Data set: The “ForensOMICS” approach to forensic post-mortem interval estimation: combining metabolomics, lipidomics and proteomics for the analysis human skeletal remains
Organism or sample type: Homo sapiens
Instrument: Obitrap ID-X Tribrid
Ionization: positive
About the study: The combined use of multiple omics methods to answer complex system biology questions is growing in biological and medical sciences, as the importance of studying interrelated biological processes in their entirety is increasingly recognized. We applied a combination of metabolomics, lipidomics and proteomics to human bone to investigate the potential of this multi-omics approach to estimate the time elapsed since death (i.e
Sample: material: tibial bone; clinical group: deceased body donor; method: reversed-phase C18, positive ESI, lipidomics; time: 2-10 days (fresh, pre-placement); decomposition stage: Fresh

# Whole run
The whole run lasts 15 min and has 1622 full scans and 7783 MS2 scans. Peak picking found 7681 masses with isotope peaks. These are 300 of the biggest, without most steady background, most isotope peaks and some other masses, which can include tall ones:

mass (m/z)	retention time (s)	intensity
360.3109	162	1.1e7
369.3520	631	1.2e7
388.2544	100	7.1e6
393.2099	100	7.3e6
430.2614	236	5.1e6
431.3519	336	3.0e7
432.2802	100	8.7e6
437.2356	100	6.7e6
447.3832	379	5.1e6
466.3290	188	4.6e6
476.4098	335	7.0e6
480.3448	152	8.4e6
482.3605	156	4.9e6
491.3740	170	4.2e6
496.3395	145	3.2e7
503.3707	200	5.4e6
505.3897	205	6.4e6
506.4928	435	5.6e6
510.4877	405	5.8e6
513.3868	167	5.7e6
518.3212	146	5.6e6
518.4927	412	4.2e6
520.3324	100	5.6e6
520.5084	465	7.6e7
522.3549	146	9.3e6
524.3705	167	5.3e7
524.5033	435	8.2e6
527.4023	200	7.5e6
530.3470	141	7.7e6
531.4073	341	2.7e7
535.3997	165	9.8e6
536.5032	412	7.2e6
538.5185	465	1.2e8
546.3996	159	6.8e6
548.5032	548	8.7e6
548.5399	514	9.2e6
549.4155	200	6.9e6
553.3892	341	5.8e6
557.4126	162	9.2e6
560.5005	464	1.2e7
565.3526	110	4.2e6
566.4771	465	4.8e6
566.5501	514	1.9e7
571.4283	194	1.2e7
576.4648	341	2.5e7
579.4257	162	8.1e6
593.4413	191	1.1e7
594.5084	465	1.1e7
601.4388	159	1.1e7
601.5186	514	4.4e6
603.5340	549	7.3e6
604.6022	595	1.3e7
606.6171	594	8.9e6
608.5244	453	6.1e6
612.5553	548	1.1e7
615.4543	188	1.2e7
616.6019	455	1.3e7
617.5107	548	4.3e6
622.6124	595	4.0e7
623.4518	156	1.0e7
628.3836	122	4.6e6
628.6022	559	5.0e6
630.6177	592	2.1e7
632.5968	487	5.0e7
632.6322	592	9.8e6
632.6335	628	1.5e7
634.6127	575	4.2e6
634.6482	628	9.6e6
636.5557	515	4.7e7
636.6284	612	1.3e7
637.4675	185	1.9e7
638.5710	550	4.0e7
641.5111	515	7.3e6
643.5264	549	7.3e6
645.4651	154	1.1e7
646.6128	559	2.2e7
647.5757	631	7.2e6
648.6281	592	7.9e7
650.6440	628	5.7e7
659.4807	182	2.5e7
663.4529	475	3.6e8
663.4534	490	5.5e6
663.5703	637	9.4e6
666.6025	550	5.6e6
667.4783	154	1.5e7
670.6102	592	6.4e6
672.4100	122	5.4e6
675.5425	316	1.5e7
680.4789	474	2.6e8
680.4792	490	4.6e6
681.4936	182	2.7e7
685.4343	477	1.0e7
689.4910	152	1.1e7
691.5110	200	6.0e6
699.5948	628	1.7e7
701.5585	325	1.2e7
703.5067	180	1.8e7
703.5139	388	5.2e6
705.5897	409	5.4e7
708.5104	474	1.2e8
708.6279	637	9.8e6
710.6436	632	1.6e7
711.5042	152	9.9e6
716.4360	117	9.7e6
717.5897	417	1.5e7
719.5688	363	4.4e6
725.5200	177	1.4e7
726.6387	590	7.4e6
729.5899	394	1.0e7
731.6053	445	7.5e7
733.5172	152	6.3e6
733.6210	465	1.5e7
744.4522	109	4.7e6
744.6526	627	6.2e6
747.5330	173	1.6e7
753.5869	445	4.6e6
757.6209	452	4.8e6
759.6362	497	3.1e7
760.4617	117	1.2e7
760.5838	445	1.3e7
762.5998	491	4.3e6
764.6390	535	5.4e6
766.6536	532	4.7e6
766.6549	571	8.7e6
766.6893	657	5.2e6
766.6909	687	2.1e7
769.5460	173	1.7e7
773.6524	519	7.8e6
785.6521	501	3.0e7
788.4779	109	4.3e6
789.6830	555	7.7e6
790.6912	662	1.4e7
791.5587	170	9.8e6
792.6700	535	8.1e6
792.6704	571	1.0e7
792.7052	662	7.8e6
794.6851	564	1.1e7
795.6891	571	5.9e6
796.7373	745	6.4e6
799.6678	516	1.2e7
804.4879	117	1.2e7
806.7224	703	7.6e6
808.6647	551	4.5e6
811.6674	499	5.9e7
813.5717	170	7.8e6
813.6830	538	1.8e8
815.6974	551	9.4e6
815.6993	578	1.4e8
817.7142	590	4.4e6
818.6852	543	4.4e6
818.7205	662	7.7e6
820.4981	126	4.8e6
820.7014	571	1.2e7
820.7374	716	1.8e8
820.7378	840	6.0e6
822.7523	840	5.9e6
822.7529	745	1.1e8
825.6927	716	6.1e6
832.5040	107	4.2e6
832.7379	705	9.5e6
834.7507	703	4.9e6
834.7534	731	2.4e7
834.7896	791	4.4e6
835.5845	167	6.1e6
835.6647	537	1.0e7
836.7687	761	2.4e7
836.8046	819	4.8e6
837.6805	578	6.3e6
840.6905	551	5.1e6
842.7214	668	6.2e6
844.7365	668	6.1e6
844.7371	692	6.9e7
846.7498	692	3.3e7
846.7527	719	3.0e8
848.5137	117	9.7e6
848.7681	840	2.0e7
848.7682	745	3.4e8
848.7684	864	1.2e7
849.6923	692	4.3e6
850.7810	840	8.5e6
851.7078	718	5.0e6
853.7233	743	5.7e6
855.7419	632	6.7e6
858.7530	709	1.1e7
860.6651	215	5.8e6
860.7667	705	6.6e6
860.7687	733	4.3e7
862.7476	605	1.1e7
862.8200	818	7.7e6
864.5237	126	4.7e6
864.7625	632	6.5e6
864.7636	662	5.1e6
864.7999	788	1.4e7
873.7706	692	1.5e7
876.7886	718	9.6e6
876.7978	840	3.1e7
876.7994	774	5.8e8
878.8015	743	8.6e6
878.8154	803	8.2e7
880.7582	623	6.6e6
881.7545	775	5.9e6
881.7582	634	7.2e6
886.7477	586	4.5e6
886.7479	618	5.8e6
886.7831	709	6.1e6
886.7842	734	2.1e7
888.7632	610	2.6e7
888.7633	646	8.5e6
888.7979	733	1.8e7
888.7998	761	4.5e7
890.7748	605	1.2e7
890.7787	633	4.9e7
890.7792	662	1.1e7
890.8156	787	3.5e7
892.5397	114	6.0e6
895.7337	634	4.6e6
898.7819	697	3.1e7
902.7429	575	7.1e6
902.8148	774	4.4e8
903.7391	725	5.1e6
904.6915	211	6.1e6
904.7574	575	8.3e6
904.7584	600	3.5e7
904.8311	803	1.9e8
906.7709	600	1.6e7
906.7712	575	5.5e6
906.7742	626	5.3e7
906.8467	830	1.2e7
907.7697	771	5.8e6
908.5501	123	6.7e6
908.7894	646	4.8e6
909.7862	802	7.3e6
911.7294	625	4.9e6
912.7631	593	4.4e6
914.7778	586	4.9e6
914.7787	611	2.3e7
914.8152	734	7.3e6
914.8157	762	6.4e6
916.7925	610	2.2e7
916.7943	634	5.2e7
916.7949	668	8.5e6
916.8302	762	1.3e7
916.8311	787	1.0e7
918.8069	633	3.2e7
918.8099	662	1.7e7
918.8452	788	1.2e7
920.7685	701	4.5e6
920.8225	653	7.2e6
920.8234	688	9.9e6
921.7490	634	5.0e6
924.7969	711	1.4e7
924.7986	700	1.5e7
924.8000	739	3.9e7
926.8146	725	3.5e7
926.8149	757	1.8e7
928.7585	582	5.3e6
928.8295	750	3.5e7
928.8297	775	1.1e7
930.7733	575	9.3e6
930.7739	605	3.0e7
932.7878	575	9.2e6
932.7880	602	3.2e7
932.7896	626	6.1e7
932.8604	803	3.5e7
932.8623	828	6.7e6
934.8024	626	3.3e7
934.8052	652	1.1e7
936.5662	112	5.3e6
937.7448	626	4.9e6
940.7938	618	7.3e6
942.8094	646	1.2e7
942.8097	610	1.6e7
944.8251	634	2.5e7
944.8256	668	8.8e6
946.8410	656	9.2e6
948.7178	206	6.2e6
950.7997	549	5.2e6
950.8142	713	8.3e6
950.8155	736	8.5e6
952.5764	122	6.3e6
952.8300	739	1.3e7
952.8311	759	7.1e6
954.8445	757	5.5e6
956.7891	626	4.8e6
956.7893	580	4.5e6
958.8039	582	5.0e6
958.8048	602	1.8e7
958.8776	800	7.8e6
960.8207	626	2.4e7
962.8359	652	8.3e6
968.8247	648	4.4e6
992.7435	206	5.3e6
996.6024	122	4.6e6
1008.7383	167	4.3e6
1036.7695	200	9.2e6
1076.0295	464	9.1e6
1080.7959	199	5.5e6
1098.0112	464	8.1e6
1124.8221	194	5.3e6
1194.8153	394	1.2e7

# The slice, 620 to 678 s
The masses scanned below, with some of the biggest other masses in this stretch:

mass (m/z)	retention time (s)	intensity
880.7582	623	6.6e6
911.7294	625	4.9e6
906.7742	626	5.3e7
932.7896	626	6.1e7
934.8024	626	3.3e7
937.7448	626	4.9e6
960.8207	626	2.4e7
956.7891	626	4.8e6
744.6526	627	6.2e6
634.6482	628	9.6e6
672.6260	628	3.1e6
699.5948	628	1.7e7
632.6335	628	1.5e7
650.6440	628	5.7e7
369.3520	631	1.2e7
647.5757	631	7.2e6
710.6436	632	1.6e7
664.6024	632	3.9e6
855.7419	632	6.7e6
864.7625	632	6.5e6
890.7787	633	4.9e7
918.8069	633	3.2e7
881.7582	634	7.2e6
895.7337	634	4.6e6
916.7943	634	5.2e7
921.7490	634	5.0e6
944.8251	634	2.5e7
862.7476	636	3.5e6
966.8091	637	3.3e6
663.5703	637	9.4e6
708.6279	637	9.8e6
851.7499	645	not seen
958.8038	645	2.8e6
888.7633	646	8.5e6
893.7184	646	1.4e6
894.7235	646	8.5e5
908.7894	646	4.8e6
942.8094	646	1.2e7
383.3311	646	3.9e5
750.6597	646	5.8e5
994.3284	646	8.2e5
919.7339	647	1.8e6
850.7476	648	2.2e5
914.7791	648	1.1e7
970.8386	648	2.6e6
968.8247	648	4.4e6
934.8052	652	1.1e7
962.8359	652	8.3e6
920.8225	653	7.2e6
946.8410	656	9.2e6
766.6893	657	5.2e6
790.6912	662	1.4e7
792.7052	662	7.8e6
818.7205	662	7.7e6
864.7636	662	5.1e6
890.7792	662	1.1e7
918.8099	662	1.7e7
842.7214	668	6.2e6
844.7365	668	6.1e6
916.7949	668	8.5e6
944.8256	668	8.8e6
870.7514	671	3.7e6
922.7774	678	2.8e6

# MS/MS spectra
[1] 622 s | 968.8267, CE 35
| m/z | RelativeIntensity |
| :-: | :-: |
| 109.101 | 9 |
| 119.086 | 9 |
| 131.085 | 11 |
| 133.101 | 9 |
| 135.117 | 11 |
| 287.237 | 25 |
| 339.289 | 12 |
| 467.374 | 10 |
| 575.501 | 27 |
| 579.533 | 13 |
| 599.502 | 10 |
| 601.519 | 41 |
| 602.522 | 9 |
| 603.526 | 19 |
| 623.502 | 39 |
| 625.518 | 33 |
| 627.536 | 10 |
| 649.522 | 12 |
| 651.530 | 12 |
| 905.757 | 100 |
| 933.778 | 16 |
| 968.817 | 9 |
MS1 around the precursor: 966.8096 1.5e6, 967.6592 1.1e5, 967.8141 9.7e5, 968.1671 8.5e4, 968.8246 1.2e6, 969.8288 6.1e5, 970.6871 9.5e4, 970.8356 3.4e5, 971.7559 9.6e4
Low-mass fragments fit 135.117 C10H15+, 131.085 C10H11+, 119.086 C9H11+, 109.101 C8H13+. No formula scored well. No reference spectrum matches.

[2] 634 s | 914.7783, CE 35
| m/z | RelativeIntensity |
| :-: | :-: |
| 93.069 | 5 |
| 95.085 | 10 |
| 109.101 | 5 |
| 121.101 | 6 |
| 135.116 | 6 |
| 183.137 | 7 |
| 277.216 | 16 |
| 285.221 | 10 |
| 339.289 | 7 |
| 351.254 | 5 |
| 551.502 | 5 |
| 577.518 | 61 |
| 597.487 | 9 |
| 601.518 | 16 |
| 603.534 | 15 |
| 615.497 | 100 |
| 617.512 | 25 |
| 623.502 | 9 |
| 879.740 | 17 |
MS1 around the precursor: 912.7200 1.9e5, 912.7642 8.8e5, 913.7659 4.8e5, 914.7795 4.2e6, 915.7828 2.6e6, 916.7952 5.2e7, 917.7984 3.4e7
Ion formula probably C57H104NO7+.
Peak assignments:
- 93.069: C7H9+
- 95.085: C7H11+
- 109.101: C8H13+
- 121.101: C9H13+
- 135.116: C10H15+
- 183.137: C11H19O2+
- 277.216: C18H29O2+
- 285.221: C20H29O+
- 339.289: C21H39O3+
- 551.502: C35H67O4+
- 577.518: C37H69O4+
- 597.487: C39H65O4+
- 601.518: C39H69O4+
- 603.534: C39H71O4+
- 615.497: C39H67O5+
- 617.512: C39H69O5+
- 879.740: C57H99O6+ (loss of H2O + NH3)

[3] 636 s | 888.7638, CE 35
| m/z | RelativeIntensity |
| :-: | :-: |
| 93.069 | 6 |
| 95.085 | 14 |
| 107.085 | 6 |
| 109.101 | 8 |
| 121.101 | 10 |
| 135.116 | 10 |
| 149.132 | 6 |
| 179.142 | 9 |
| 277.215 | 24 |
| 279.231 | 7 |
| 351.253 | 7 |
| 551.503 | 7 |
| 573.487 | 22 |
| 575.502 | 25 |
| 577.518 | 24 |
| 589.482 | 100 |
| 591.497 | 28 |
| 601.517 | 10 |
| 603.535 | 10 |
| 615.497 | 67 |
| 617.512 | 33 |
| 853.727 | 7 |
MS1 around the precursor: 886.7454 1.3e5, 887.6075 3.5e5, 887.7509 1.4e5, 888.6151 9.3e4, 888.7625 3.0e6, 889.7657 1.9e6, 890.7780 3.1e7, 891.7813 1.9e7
Likely formula C55H98O7 ([M+NH4]+, ion C55H102NO7+). Class: Glycerolipids.
Peak assignments:
- 93.069: C7H9+
- 95.085: C7H11+
- 107.085: C8H11+
- 109.101: C8H13+
- 121.101: C9H13+
- 135.116: C10H15+
- 149.132: C11H17+
- 179.142: C12H19O+
- 277.215: C18H29O2+
- 279.231: C18H31O2+
- 351.253: C21H35O4+
- 551.503: C35H67O4+
- 573.487: C37H65O4+
- 575.502: C37H67O4+
- 577.518: C37H69O4+
- 589.482: C37H65O5+
- 591.497: C37H67O5+
- 601.517: C39H69O4+
- 603.535: C39H71O4+
- 615.497: C39H67O5+
- 617.512: C39H69O5+
- 853.727: C55H97O6+ (loss of H2O + NH3)

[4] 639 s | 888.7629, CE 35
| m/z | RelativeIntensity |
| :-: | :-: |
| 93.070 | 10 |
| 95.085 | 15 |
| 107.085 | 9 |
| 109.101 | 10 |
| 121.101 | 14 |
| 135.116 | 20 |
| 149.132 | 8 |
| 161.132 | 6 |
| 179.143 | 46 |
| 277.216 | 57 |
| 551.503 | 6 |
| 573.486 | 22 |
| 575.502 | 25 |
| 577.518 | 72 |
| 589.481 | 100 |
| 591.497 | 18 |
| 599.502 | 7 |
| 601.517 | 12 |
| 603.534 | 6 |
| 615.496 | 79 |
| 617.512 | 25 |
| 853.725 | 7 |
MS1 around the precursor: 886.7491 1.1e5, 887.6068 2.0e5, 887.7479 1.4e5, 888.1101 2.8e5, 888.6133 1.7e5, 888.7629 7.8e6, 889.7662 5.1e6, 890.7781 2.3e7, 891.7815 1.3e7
Likely formula C55H98O7 ([M+NH4]+, ion C55H102NO7+). Class: Glycerolipids.
Peak assignments:
- 93.070: C7H9+
- 95.085: C7H11+
- 107.085: C8H11+
- 109.101: C8H13+
- 121.101: C9H13+
- 135.116: C10H15+
- 149.132: C11H17+
- 161.132: C12H17+
- 179.143: C12H19O+
- 277.216: C18H29O2+
- 551.503: C35H67O4+
- 573.486: C37H65O4+
- 575.502: C37H67O4+
- 577.518: C37H69O4+
- 589.481: C37H65O5+
- 591.497: C37H67O5+
- 599.502: C39H67O4+
- 601.517: C39H69O4+
- 603.534: C39H71O4+
- 615.496: C39H67O5+
- 617.512: C39H69O5+
- 853.725: C55H97O6+ (loss of H2O + NH3)

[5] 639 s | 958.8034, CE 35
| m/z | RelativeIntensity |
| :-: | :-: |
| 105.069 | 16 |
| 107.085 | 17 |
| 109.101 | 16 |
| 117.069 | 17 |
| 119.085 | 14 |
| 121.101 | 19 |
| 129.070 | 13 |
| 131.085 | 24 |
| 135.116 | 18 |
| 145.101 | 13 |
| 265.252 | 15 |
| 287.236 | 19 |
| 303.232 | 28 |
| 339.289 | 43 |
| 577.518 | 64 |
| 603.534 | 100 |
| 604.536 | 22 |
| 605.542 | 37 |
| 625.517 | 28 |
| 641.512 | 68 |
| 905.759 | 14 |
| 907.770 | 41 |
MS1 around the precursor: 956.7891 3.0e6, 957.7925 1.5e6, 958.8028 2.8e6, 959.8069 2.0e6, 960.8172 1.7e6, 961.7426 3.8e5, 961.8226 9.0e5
Ion formula probably C59H108NO8+.
Peak assignments:
- 105.069: C8H9+
- 107.085: C8H11+
- 109.101: C8H13+
- 117.069: C9H9+
- 119.085: C9H11+
- 121.101: C9H13+
- 129.070: C10H9+
- 131.085: C10H11+
- 135.116: C10H15+
- 145.101: C11H13+
- 265.252: C18H33O+
- 287.236: C20H31O+
- 303.232: C20H31O2+
- 339.289: C21H39O3+
- 577.518: C37H69O4+
- 603.534: C39H71O4+
- 625.517: C41H69O4+
- 641.512: C41H69O5+
- 905.759: C59H101O6+ (loss of 2 H2O + NH3)

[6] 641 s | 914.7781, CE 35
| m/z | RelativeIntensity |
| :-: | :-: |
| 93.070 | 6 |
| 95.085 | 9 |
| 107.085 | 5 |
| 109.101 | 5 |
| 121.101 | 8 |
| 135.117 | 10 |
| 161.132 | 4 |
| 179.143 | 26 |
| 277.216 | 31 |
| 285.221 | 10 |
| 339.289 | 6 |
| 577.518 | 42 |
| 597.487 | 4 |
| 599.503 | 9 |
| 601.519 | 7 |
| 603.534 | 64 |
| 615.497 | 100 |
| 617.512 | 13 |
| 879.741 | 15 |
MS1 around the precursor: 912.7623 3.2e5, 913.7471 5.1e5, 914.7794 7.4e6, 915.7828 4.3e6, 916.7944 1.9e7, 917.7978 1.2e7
Ion formula probably C57H104NO7+.
Peak assignments:
- 93.070: C7H9+
- 95.085: C7H11+
- 107.085: C8H11+
- 109.101: C8H13+
- 121.101: C9H13+
- 135.117: C10H15+
- 161.132: C12H17+
- 179.143: C12H19O+
- 277.216: C18H29O2+
- 285.221: C20H29O+
- 339.289: C21H39O3+
- 577.518: C37H69O4+
- 597.487: C39H65O4+
- 599.503: C39H67O4+
- 601.519: C39H69O4+
- 603.534: C39H71O4+
- 615.497: C39H67O5+
- 617.512: C39H69O5+
- 879.741: C57H99O6+ (loss of H2O + NH3)

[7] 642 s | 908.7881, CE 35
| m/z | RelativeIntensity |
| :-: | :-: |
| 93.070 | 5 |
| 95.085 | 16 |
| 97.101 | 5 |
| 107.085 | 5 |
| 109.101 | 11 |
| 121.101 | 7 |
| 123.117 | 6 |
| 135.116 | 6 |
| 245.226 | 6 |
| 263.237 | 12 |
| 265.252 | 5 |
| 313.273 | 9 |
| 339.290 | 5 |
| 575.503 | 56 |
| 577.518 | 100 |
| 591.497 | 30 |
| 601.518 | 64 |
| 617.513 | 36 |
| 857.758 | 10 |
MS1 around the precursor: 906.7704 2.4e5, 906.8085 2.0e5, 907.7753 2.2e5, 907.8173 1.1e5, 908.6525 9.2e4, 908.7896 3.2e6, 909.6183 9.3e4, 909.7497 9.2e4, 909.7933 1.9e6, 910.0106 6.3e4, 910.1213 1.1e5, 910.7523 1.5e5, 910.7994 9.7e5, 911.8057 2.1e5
Ion formula probably C55H106NO8+.
Peak assignments:
- 93.070: C7H9+
- 95.085: C7H11+
- 97.101: C7H13+
- 107.085: C8H11+
- 109.101: C8H13+
- 121.101: C9H13+
- 123.117: C9H15+
- 135.116: C10H15+
- 245.226: C18H29+
- 263.237: C18H31O+
- 265.252: C18H33O+
- 313.273: C19H37O3+
- 339.290: C21H39O3+
- 575.503: C37H67O4+
- 577.518: C37H69O4+
- 591.497: C37H67O5+

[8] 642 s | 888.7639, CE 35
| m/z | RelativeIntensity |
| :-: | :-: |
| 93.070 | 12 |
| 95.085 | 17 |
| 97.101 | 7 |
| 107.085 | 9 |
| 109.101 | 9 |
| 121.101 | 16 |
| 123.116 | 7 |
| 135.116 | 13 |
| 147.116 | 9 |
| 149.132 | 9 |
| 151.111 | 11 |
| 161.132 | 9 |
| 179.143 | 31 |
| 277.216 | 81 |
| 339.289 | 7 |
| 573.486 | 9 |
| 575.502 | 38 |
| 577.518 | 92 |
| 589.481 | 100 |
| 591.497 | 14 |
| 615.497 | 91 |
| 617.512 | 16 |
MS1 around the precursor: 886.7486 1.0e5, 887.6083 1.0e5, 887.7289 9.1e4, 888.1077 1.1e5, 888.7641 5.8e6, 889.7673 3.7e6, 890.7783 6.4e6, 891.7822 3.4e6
Likely formula C55H98O7 ([M+NH4]+, ion C55H102NO7+). Class: Glycerolipids.
Peak assignments:
- 93.070: C7H9+
- 95.085: C7H11+
- 97.101: C7H13+
- 107.085: C8H11+
- 109.101: C8H13+
- 121.101: C9H13+
- 123.116: C9H15+
- 135.116: C10H15+
- 147.116: C11H15+
- 149.132: C11H17+
- 151.111: C10H15O+
- 161.132: C12H17+
- 179.143: C12H19O+
- 277.216: C18H29O2+
- 339.289: C21H39O3+
- 573.486: C37H65O4+
- 575.502: C37H67O4+
- 577.518: C37H69O4+
- 589.481: C37H65O5+
- 591.497: C37H67O5+
- 615.497: C39H67O5+
- 617.512: C39H69O5+

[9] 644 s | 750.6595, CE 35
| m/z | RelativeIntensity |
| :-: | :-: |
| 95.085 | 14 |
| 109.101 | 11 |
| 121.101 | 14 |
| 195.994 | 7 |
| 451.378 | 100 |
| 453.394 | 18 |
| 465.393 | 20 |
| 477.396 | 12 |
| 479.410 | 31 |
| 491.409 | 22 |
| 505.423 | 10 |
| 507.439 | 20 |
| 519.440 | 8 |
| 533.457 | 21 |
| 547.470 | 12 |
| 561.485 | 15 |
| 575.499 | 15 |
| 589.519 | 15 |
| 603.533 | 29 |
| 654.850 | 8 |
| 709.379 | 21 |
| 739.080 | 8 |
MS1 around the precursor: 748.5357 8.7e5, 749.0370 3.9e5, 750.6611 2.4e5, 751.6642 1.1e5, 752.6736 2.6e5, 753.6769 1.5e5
[M+NH4]+ of TG 43:2, C46H84O6 (rule-based lipid annotation). Sum composition; the individual chains are not resolved.
Peak assignments:
- 95.085: C7H11+
- 109.101: C8H13+
- 121.101: C9H13+
- 451.378: C28H51O4+
- 453.394: C28H53O4+
- 465.393: C29H53O4+
- 479.410: C30H55O4+
- 491.409: C31H55O4+
- 505.423: C32H57O4+
- 507.439: C32H59O4+
- 519.440: C33H59O4+
- 533.457: C34H61O4+
- 547.470: C35H63O4+
- 561.485: C36H65O4+ (loss of C10H23NO2)
- 575.499: C37H67O4+ (loss of C9H21NO2)
- 589.519: C38H69O4+ (loss of C8H19NO2)
- 603.533: C39H71O4+ (loss of C7H17NO2)

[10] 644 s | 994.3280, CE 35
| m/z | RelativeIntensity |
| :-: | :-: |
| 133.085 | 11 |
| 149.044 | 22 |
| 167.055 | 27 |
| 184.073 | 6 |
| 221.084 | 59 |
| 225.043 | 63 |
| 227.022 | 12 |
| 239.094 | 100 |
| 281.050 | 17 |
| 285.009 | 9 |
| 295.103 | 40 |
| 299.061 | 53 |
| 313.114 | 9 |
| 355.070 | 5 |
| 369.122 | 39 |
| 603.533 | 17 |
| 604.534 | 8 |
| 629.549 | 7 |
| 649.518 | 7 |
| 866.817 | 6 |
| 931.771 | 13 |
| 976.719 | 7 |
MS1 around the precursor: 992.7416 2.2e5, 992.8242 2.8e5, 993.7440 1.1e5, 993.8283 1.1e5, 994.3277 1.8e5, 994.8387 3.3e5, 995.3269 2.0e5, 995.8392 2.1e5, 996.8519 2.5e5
Low-mass fragments fit 149.044 C5H9O5+. No formula scored well. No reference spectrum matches. The spectrum may be mixed.

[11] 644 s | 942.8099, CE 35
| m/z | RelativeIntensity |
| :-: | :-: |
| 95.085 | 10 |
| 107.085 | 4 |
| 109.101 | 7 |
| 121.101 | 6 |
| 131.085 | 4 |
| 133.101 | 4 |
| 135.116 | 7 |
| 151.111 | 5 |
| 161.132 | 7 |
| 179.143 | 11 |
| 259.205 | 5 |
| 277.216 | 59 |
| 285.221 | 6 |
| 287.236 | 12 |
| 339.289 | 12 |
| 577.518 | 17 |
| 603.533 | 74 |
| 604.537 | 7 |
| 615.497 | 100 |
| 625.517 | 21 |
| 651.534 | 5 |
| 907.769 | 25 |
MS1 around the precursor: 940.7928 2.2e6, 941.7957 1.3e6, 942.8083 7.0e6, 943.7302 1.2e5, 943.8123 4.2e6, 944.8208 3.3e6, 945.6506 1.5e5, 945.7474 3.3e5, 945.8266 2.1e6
Ion formula probably C59H108NO7+.
Peak assignments:
- 95.085: C7H11+
- 107.085: C8H11+
- 109.101: C8H13+
- 121.101: C9H13+
- 131.085: C10H11+
- 135.116: C10H15+
- 151.111: C10H15O+
- 161.132: C12H17+
- 179.143: C12H19O+
- 259.205: C18H27O+
- 277.216: C18H29O2+
- 285.221: C20H29O+
- 287.236: C20H31O+
- 339.289: C21H39O3+
- 577.518: C37H69O4+
- 603.533: C39H71O4+
- 615.497: C39H67O5+
- 625.517: C41H69O4+
- 907.769: C59H103O6+ (loss of H2O + NH3)

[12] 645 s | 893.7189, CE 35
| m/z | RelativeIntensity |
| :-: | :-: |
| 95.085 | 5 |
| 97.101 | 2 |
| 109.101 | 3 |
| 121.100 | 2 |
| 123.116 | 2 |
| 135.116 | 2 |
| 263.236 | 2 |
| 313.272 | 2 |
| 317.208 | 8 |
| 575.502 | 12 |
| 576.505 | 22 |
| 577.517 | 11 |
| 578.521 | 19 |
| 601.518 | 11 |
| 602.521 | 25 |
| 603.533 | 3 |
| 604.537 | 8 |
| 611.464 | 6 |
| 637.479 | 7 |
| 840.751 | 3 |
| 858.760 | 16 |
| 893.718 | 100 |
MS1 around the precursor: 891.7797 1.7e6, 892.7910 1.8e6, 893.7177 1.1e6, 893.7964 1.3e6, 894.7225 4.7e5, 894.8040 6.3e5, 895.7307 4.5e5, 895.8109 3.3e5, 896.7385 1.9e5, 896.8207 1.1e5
Elutes with scan 3, and together they fit one molecule, C55H98O7, as [M+NH4]+ there and [M+Na]+ here. That would make the ion C55H98NaO7+.
Peak assignments:
- 95.085: C7H11+
- 97.101: C7H13+
- 109.101: C8H13+
- 121.100: C9H13+
- 123.116: C9H15+
- 135.116: C10H15+
- 263.236: C18H31O+
- 313.272: C19H37O3+
- 317.208: C18H30NaO3+
- 575.502: C37H67O4+
- 577.517: C37H69O4+
- 601.518: C39H69O4+
- 603.533: C39H71O4+
- 637.479: C39H66NaO5+
- 893.718: C55H98NaO7+ (precursor)

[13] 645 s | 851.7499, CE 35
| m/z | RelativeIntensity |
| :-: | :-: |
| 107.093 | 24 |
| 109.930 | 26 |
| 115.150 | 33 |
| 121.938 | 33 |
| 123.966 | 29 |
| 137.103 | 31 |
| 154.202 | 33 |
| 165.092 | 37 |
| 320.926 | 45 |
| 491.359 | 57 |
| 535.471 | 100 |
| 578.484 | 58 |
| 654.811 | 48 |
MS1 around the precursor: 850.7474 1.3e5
Ion formula probably C52H100NO7+. What was isolated is the M+1 isotope of that ion.

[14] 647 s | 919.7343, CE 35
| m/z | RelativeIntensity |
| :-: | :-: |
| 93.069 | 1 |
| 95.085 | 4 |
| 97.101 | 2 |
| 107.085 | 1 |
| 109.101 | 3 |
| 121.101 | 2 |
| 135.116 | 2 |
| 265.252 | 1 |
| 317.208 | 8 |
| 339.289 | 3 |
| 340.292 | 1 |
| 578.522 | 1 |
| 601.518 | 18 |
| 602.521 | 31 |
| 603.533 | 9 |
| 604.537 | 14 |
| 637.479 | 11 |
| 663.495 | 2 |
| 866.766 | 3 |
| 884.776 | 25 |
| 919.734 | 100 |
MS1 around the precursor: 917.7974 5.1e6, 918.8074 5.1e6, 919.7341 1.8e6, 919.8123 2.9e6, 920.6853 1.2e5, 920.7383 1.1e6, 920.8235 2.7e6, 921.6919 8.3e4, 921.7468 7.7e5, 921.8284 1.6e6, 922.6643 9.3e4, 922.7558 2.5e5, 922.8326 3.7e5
Ion formula probably C57H100NaO7+. The spectrum may be mixed.
Peak assignments:
- 93.069: C7H9+
- 95.085: C7H11+
- 97.101: C7H13+
- 107.085: C8H11+
- 109.101: C8H13+
- 121.101: C9H13+
- 135.116: C10H15+
- 265.252: C18H33O+
- 317.208: C18H30NaO3+
- 339.289: C21H39O3+
- 601.518: C39H69O4+
- 603.533: C39H71O4+
- 663.495: C41H68NaO5+
- 919.734: C57H100NaO7+ (precursor)

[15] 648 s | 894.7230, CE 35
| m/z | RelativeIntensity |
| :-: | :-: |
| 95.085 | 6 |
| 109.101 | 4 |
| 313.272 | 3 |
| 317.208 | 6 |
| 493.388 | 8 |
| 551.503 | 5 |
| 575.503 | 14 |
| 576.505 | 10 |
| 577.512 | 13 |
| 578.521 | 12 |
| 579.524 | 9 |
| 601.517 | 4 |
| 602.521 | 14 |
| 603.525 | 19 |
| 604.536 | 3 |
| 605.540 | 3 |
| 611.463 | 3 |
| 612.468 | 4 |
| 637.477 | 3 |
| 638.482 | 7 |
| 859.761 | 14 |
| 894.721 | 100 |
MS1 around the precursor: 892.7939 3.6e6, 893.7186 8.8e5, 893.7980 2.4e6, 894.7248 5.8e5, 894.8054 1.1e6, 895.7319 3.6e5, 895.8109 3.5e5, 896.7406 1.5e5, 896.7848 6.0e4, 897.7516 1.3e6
Low-mass fragments fit 109.101 C8H13+, 95.085 C7H11+. No formula scored well. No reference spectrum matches. The spectrum may be mixed.

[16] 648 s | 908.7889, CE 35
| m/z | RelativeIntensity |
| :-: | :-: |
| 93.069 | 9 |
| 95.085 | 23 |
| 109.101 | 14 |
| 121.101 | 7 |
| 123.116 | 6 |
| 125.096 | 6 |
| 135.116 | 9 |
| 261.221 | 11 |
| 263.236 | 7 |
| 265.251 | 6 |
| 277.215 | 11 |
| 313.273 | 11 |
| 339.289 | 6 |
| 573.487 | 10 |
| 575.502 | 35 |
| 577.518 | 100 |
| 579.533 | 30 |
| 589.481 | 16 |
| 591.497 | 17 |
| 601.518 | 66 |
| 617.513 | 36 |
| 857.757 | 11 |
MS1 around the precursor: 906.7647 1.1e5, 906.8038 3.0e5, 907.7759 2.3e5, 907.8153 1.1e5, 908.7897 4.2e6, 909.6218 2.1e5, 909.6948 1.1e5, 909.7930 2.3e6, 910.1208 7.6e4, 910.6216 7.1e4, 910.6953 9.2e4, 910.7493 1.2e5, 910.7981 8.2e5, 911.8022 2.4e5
Ion formula probably C55H106NO8+.
Peak assignments:
- 93.069: C7H9+
- 95.085: C7H11+
- 109.101: C8H13+
- 121.101: C9H13+
- 123.116: C9H15+
- 125.096: C8H13O+
- 135.116: C10H15+
- 261.221: C18H29O+
- 263.236: C18H31O+
- 265.251: C18H33O+
- 277.215: C18H29O2+
- 313.273: C19H37O3+
- 339.289: C21H39O3+
- 575.502: C37H67O4+
- 577.518: C37H69O4+
- 579.533: C37H71O4+
- 591.497: C37H67O5+

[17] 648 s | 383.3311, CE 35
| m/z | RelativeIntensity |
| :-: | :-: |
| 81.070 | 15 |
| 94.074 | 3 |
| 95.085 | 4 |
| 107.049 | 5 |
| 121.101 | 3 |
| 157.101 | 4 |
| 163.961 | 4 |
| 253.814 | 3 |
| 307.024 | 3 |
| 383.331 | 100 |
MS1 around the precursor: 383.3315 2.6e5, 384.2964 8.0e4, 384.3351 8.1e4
Likely formula C27H42O ([M+H]+, ion C27H43O+). Class: Steroids and steroid derivatives.
Peak assignments:
- 81.070: C6H9+
- 95.085: C7H11+
- 107.049: C7H7O+
- 121.101: C9H13+
- 157.101: C12H13+
- 383.331: C27H43O+ (precursor)
Possible structures for C27H42O [M+H]+ (probability):
- 3,5-cholestadien-7-one, CC(C)CCCC(C)C1CCC2C3C(=O)C=C4C=CCCC4(C)C3CCC12C: 0.16
- CC(C)CCCC(C)C1CCC2C3=CC(=O)C45CC4CCC5(C)C3CCC21C: 0.08
- CC(C)CCCC(C)C1CCC2C3=CC=C4CC(=O)CCC4(C)C3CCC21C: 0.07
- CC(C)CCCC(C)C1CCC2C3=CC(=O)C4CC=CCC4(C)C3CCC21C: 0.05
- CC(C)CCCC(C)C1CCC2C3C(C=O)=C4C=CCCC4(C)C3CCC12C: 0.04
- something else: 0.60

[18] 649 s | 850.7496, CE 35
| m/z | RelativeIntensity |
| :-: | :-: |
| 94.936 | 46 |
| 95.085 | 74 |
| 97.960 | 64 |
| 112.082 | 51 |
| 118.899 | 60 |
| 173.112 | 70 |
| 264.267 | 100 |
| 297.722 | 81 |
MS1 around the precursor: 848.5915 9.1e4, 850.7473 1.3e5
A weak lead: HexCer 46:1;O2, C52H101NO8, [M+H-H2O]+. Much of the strong signal is not assigned to this ion.

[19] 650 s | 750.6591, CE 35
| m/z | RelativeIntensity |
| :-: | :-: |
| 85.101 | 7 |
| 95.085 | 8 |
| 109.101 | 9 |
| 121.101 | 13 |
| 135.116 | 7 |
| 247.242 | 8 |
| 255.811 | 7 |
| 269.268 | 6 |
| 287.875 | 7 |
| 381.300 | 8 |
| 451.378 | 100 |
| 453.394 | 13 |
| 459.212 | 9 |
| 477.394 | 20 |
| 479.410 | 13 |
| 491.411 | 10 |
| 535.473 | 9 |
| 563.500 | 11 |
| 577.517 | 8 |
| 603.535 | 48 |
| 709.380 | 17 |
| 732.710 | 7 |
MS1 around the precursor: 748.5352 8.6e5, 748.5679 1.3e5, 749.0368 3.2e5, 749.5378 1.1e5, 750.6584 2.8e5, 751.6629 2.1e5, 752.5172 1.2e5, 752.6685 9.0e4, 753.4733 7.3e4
Lipid: TG 43:2 (C46H84O6, [M+NH4]+). Only the total of carbons and double bonds is known.
Peak assignments:
- 85.101: C6H13+
- 95.085: C7H11+
- 109.101: C8H13+
- 121.101: C9H13+
- 135.116: C10H15+
- 247.242: C18H31+
- 381.300: C23H41O4+
- 451.378: C28H51O4+
- 453.394: C28H53O4+
- 479.410: C30H55O4+
- 563.500: C36H67O4+ (loss of C10H21NO2)
- 577.517: C37H69O4+ (loss of C9H19NO2)
- 603.535: C39H71O4+ (loss of C7H17NO2)

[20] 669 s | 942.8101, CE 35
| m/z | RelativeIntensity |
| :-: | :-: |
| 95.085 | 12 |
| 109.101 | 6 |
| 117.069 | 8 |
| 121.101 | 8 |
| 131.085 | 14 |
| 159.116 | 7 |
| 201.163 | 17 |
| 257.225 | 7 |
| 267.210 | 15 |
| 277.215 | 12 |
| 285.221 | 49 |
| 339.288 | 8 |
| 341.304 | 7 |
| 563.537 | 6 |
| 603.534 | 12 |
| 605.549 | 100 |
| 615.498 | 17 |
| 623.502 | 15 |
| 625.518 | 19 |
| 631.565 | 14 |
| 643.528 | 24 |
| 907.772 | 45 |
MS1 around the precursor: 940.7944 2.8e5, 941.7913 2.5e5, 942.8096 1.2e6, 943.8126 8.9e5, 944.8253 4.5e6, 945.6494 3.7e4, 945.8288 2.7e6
Ion formula probably C59H108NO7+.
Peak assignments:
- 95.085: C7H11+
- 109.101: C8H13+
- 117.069: C9H9+
- 121.101: C9H13+
- 131.085: C10H11+
- 159.116: C12H15+
- 201.163: C15H21+
- 257.225: C19H29+
- 267.210: C20H27+
- 277.215: C18H29O2+
- 285.221: C20H29O+
- 339.288: C21H39O3+
- 341.304: C21H41O3+
- 563.537: C37H71O3+
- 603.534: C39H71O4+
- 605.549: C39H73O4+
- 615.498: C39H67O5+
- 625.518: C41H69O4+
- 631.565: C41H75O4+
- 643.528: C41H71O5+
- 907.772: C59H103O6+ (loss of H2O + NH3)

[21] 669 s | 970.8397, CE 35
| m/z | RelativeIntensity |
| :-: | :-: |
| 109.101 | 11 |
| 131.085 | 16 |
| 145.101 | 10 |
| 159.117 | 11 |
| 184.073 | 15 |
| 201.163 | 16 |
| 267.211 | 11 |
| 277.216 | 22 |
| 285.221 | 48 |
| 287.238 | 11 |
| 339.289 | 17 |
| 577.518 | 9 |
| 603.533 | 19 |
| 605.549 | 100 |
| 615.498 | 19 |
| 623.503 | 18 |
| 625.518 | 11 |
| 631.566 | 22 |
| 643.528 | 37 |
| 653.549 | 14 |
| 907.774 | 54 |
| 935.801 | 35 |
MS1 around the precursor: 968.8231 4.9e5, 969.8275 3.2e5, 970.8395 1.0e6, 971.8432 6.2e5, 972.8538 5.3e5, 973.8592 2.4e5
Neutral losses: H2O + NH3 to 935.801. Low-mass fragments fit 159.117 C12H15+, 145.101 C11H13+, 131.085 C10H11+, 109.101 C8H13+. No formula scored well. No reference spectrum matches.

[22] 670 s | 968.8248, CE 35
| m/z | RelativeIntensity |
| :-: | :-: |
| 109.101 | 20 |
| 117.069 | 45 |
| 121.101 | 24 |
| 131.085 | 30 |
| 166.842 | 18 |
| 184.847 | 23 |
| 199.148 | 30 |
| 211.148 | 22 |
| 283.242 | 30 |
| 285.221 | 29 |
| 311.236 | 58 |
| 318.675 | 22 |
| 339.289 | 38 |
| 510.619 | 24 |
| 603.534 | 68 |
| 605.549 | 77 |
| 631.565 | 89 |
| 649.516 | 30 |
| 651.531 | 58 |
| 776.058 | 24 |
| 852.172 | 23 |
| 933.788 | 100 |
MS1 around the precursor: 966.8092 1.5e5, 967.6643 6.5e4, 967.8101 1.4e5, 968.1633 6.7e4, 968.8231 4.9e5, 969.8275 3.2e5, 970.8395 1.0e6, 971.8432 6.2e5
Ion formula probably C59H111NNaO7+. This ion alone may not settle the call.
Peak assignments:
- 109.101: C8H13+
- 117.069: C9H9+
- 121.101: C9H13+
- 131.085: C10H11+
- 199.148: C15H19+
- 211.148: C16H19+
- 283.242: C21H31+
- 285.221: C20H29O+
- 311.236: C22H31O+
- 339.289: C21H39O3+
- 603.534: C39H71O4+
- 605.549: C39H73O4+
- 631.565: C41H75O4+
- 651.531: C41H72NaO4+

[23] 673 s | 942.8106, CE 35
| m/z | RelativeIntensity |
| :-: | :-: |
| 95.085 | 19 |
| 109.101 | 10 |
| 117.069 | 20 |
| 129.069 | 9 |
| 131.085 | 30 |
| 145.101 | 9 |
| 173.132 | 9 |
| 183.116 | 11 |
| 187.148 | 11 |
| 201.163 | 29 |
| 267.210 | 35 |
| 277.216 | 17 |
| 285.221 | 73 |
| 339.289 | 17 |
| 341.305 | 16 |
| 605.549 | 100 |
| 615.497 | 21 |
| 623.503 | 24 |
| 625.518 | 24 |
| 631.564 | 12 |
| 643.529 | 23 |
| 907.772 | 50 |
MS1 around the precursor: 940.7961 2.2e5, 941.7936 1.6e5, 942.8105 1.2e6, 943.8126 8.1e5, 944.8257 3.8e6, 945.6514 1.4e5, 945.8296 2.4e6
Ion formula probably C59H108NO7+.
Peak assignments:
- 95.085: C7H11+
- 109.101: C8H13+
- 117.069: C9H9+
- 129.069: C10H9+
- 131.085: C10H11+
- 145.101: C11H13+
- 173.132: C13H17+
- 183.116: C14H15+
- 187.148: C14H19+
- 201.163: C15H21+
- 267.210: C20H27+
- 277.216: C18H29O2+
- 285.221: C20H29O+
- 339.289: C21H39O3+
- 341.305: C21H41O3+
- 605.549: C39H73O4+
- 615.497: C39H67O5+
- 625.518: C41H69O4+
- 631.564: C41H75O4+
- 643.529: C41H71O5+
- 907.772: C59H103O6+ (loss of H2O + NH3)

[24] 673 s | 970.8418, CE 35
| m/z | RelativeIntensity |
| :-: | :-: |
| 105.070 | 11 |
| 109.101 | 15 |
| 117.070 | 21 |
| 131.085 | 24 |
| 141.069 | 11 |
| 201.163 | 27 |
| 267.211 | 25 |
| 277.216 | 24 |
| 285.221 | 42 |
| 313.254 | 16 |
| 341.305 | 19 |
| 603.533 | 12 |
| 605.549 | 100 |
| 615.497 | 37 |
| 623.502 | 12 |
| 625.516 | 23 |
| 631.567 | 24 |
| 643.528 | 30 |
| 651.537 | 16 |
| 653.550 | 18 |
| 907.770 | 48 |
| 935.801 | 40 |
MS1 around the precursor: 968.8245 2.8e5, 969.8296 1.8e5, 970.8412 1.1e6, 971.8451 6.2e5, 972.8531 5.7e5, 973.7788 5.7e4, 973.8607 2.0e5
Ion formula probably C61H112NO7+. This ion alone may not settle the call.
Peak assignments:
- 105.070: C8H9+
- 109.101: C8H13+
- 117.070: C9H9+
- 131.085: C10H11+
- 141.069: C11H9+
- 201.163: C15H21+
- 267.211: C20H27+
- 277.216: C18H29O2+
- 285.221: C20H29O+
- 341.305: C21H41O3+
- 603.533: C39H71O4+
- 605.549: C39H73O4+
- 615.497: C39H67O5+
- 625.516: C41H69O4+
- 643.528: C41H71O5+
- 653.550: C43H73O4+
- 907.770: C59H103O6+
- 935.801: C61H107O6+ (loss of H2O + NH3)

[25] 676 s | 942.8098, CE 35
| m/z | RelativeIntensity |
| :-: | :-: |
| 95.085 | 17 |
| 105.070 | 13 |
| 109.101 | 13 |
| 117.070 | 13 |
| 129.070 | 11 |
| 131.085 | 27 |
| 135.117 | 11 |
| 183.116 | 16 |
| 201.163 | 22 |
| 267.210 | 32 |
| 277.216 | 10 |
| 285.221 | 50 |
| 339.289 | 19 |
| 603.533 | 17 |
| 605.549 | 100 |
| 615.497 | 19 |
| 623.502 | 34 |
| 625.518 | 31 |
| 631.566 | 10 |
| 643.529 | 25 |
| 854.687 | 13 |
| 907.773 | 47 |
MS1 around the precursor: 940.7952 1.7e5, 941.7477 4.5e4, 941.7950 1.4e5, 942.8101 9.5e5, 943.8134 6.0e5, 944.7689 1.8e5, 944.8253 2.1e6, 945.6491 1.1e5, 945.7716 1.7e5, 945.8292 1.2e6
Ion formula probably C59H108NO7+.
Peak assignments:
- 95.085: C7H11+
- 105.070: C8H9+
- 109.101: C8H13+
- 117.070: C9H9+
- 129.070: C10H9+
- 131.085: C10H11+
- 135.117: C10H15+
- 183.116: C14H15+
- 201.163: C15H21+
- 267.210: C20H27+
- 277.216: C18H29O2+
- 285.221: C20H29O+
- 339.289: C21H39O3+
- 603.533: C39H71O4+
- 605.549: C39H73O4+
- 615.497: C39H67O5+
- 625.518: C41H69O4+
- 631.566: C41H75O4+
- 643.529: C41H71O5+
- 907.773: C59H103O6+ (loss of H2O + NH3)

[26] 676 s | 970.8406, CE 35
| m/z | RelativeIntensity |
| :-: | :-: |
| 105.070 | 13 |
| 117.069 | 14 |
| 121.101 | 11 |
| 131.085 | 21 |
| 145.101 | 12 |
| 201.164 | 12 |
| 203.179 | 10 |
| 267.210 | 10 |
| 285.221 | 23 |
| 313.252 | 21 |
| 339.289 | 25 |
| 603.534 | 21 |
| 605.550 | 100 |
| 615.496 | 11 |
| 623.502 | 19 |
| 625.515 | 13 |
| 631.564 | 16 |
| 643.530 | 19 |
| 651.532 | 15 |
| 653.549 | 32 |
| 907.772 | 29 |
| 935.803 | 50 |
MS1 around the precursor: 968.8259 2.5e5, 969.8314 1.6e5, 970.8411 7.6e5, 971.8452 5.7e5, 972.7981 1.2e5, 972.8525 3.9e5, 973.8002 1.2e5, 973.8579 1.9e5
Neutral losses: H2O + NH3 to 935.803. Low-mass fragments fit 145.101 C11H13+, 131.085 C10H11+, 121.101 C9H13+, 117.069 C9H9+, 105.070 C8H9+. No formula scored well. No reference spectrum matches.

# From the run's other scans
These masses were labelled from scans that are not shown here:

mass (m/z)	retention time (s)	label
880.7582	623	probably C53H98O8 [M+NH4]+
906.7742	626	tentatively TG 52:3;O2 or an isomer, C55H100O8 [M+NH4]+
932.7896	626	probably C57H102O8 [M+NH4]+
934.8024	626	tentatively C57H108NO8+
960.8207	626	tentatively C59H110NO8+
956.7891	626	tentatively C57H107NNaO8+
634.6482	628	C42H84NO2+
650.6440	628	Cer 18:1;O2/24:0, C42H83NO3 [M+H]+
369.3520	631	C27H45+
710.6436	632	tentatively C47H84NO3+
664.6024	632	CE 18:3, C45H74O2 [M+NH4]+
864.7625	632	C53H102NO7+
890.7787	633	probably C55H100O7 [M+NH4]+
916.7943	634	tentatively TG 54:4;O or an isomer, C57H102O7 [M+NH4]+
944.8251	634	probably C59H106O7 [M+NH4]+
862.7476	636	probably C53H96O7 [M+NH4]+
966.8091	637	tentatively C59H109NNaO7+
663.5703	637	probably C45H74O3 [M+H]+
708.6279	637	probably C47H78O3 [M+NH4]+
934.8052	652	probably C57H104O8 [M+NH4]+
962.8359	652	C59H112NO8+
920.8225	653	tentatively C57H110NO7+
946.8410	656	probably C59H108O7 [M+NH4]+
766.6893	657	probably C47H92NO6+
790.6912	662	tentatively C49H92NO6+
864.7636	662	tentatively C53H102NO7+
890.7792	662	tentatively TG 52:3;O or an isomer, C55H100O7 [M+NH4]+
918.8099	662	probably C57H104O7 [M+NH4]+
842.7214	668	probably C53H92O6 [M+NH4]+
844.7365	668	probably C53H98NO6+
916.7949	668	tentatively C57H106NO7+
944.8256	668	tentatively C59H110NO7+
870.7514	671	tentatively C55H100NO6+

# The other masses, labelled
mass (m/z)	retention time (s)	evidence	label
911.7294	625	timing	probably [M+Na]+ of the molecule that gives 906.7742 (tentatively TG 52:3;O2 or an isomer)
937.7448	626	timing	probably [M+Na]+ of the molecule that gives 932.7896 (C57H102O8)
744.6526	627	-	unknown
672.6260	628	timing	probably [M+Na]+ of the molecule that gives 650.6440 (Cer 18:1;O2/24:0)
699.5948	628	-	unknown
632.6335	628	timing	probably [M+H-H2O]+ of the molecule that gives 650.6440 (Cer 18:1;O2/24:0)
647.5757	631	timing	probably [M+H]+ of the molecule that gives 664.6024 (CE 18:3)
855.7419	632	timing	probably [M+H-H2O]+ of the molecule that gives 890.7787 (C55H100O7)
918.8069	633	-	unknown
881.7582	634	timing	probably [M+H-H2O]+ of the molecule that gives 916.7943 (tentatively TG 54:4;O or an isomer)
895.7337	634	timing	probably [M+Na]+ of the molecule that gives 890.7787 (C55H100O7)
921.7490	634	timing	probably [M+Na]+ of the molecule that gives 916.7943 (tentatively TG 54:4;O or an isomer)
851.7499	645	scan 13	perhaps an isotope peak of C52H100NO7+ (not in the survey scan, so doubtful)
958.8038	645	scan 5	tentatively C59H108NO8+
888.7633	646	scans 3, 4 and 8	probably C55H98O7 [M+NH4]+
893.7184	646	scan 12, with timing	probably [M+Na]+ of the molecule that gives 888.7633 (C55H98O7)
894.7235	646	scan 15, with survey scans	probably an isotope peak of 893.7184
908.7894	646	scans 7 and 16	tentatively C55H106NO8+
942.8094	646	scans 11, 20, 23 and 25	tentatively C59H108NO7+
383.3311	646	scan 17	probably C27H42O [M+H]+
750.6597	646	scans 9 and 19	TG 43:2, C46H84O6 [M+NH4]+
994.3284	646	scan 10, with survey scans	probably an isotope peak of 993.8290
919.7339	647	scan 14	tentatively C57H100NaO7+ (the spectrum may be mixed)
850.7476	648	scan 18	tentatively HexCer 46:1;O2, C52H101NO8 [M+H-H2O]+ (the spectrum may be mixed)
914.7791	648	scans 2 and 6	tentatively C57H104NO7+
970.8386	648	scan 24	tentatively C61H112NO7+
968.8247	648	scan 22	tentatively C59H111NNaO7+
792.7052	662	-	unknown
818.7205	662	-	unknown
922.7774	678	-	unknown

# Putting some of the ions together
- At 626 s, 2 masses probably come from one molecule, tentatively TG 52:3;O2 or an isomer (C55H100O8): 906.7742 [M+NH4]+ and 911.7294 [M+Na]+.
- At 626 s, 2 masses probably come from one molecule, C57H102O8: 932.7896 [M+NH4]+ and 937.7448 [M+Na]+.
- At 628 s, 3 masses probably come from one molecule, Cer 18:1;O2/24:0 (C42H83NO3): 650.6440 [M+H]+, 672.6260 [M+Na]+ and 632.6335 [M+H-H2O]+.
- At 632 s, 2 masses probably come from one molecule, CE 18:3 (C45H74O2): 664.6024 [M+NH4]+ and 647.5757 [M+H]+.
- At 633 s, 3 masses probably come from one molecule, C55H100O7: 890.7787 [M+NH4]+, 895.7337 [M+Na]+ and 855.7419 [M+H-H2O]+.
- At 634 s, 3 masses probably come from one molecule, tentatively TG 54:4;O or an isomer (C57H102O7): 916.7943 [M+NH4]+, 921.7490 [M+Na]+ and 881.7582 [M+H-H2O]+.
- At 646 s, 2 masses probably come from one molecule, C55H98O7: 888.7633 [M+NH4]+ and 893.7184 [M+Na]+.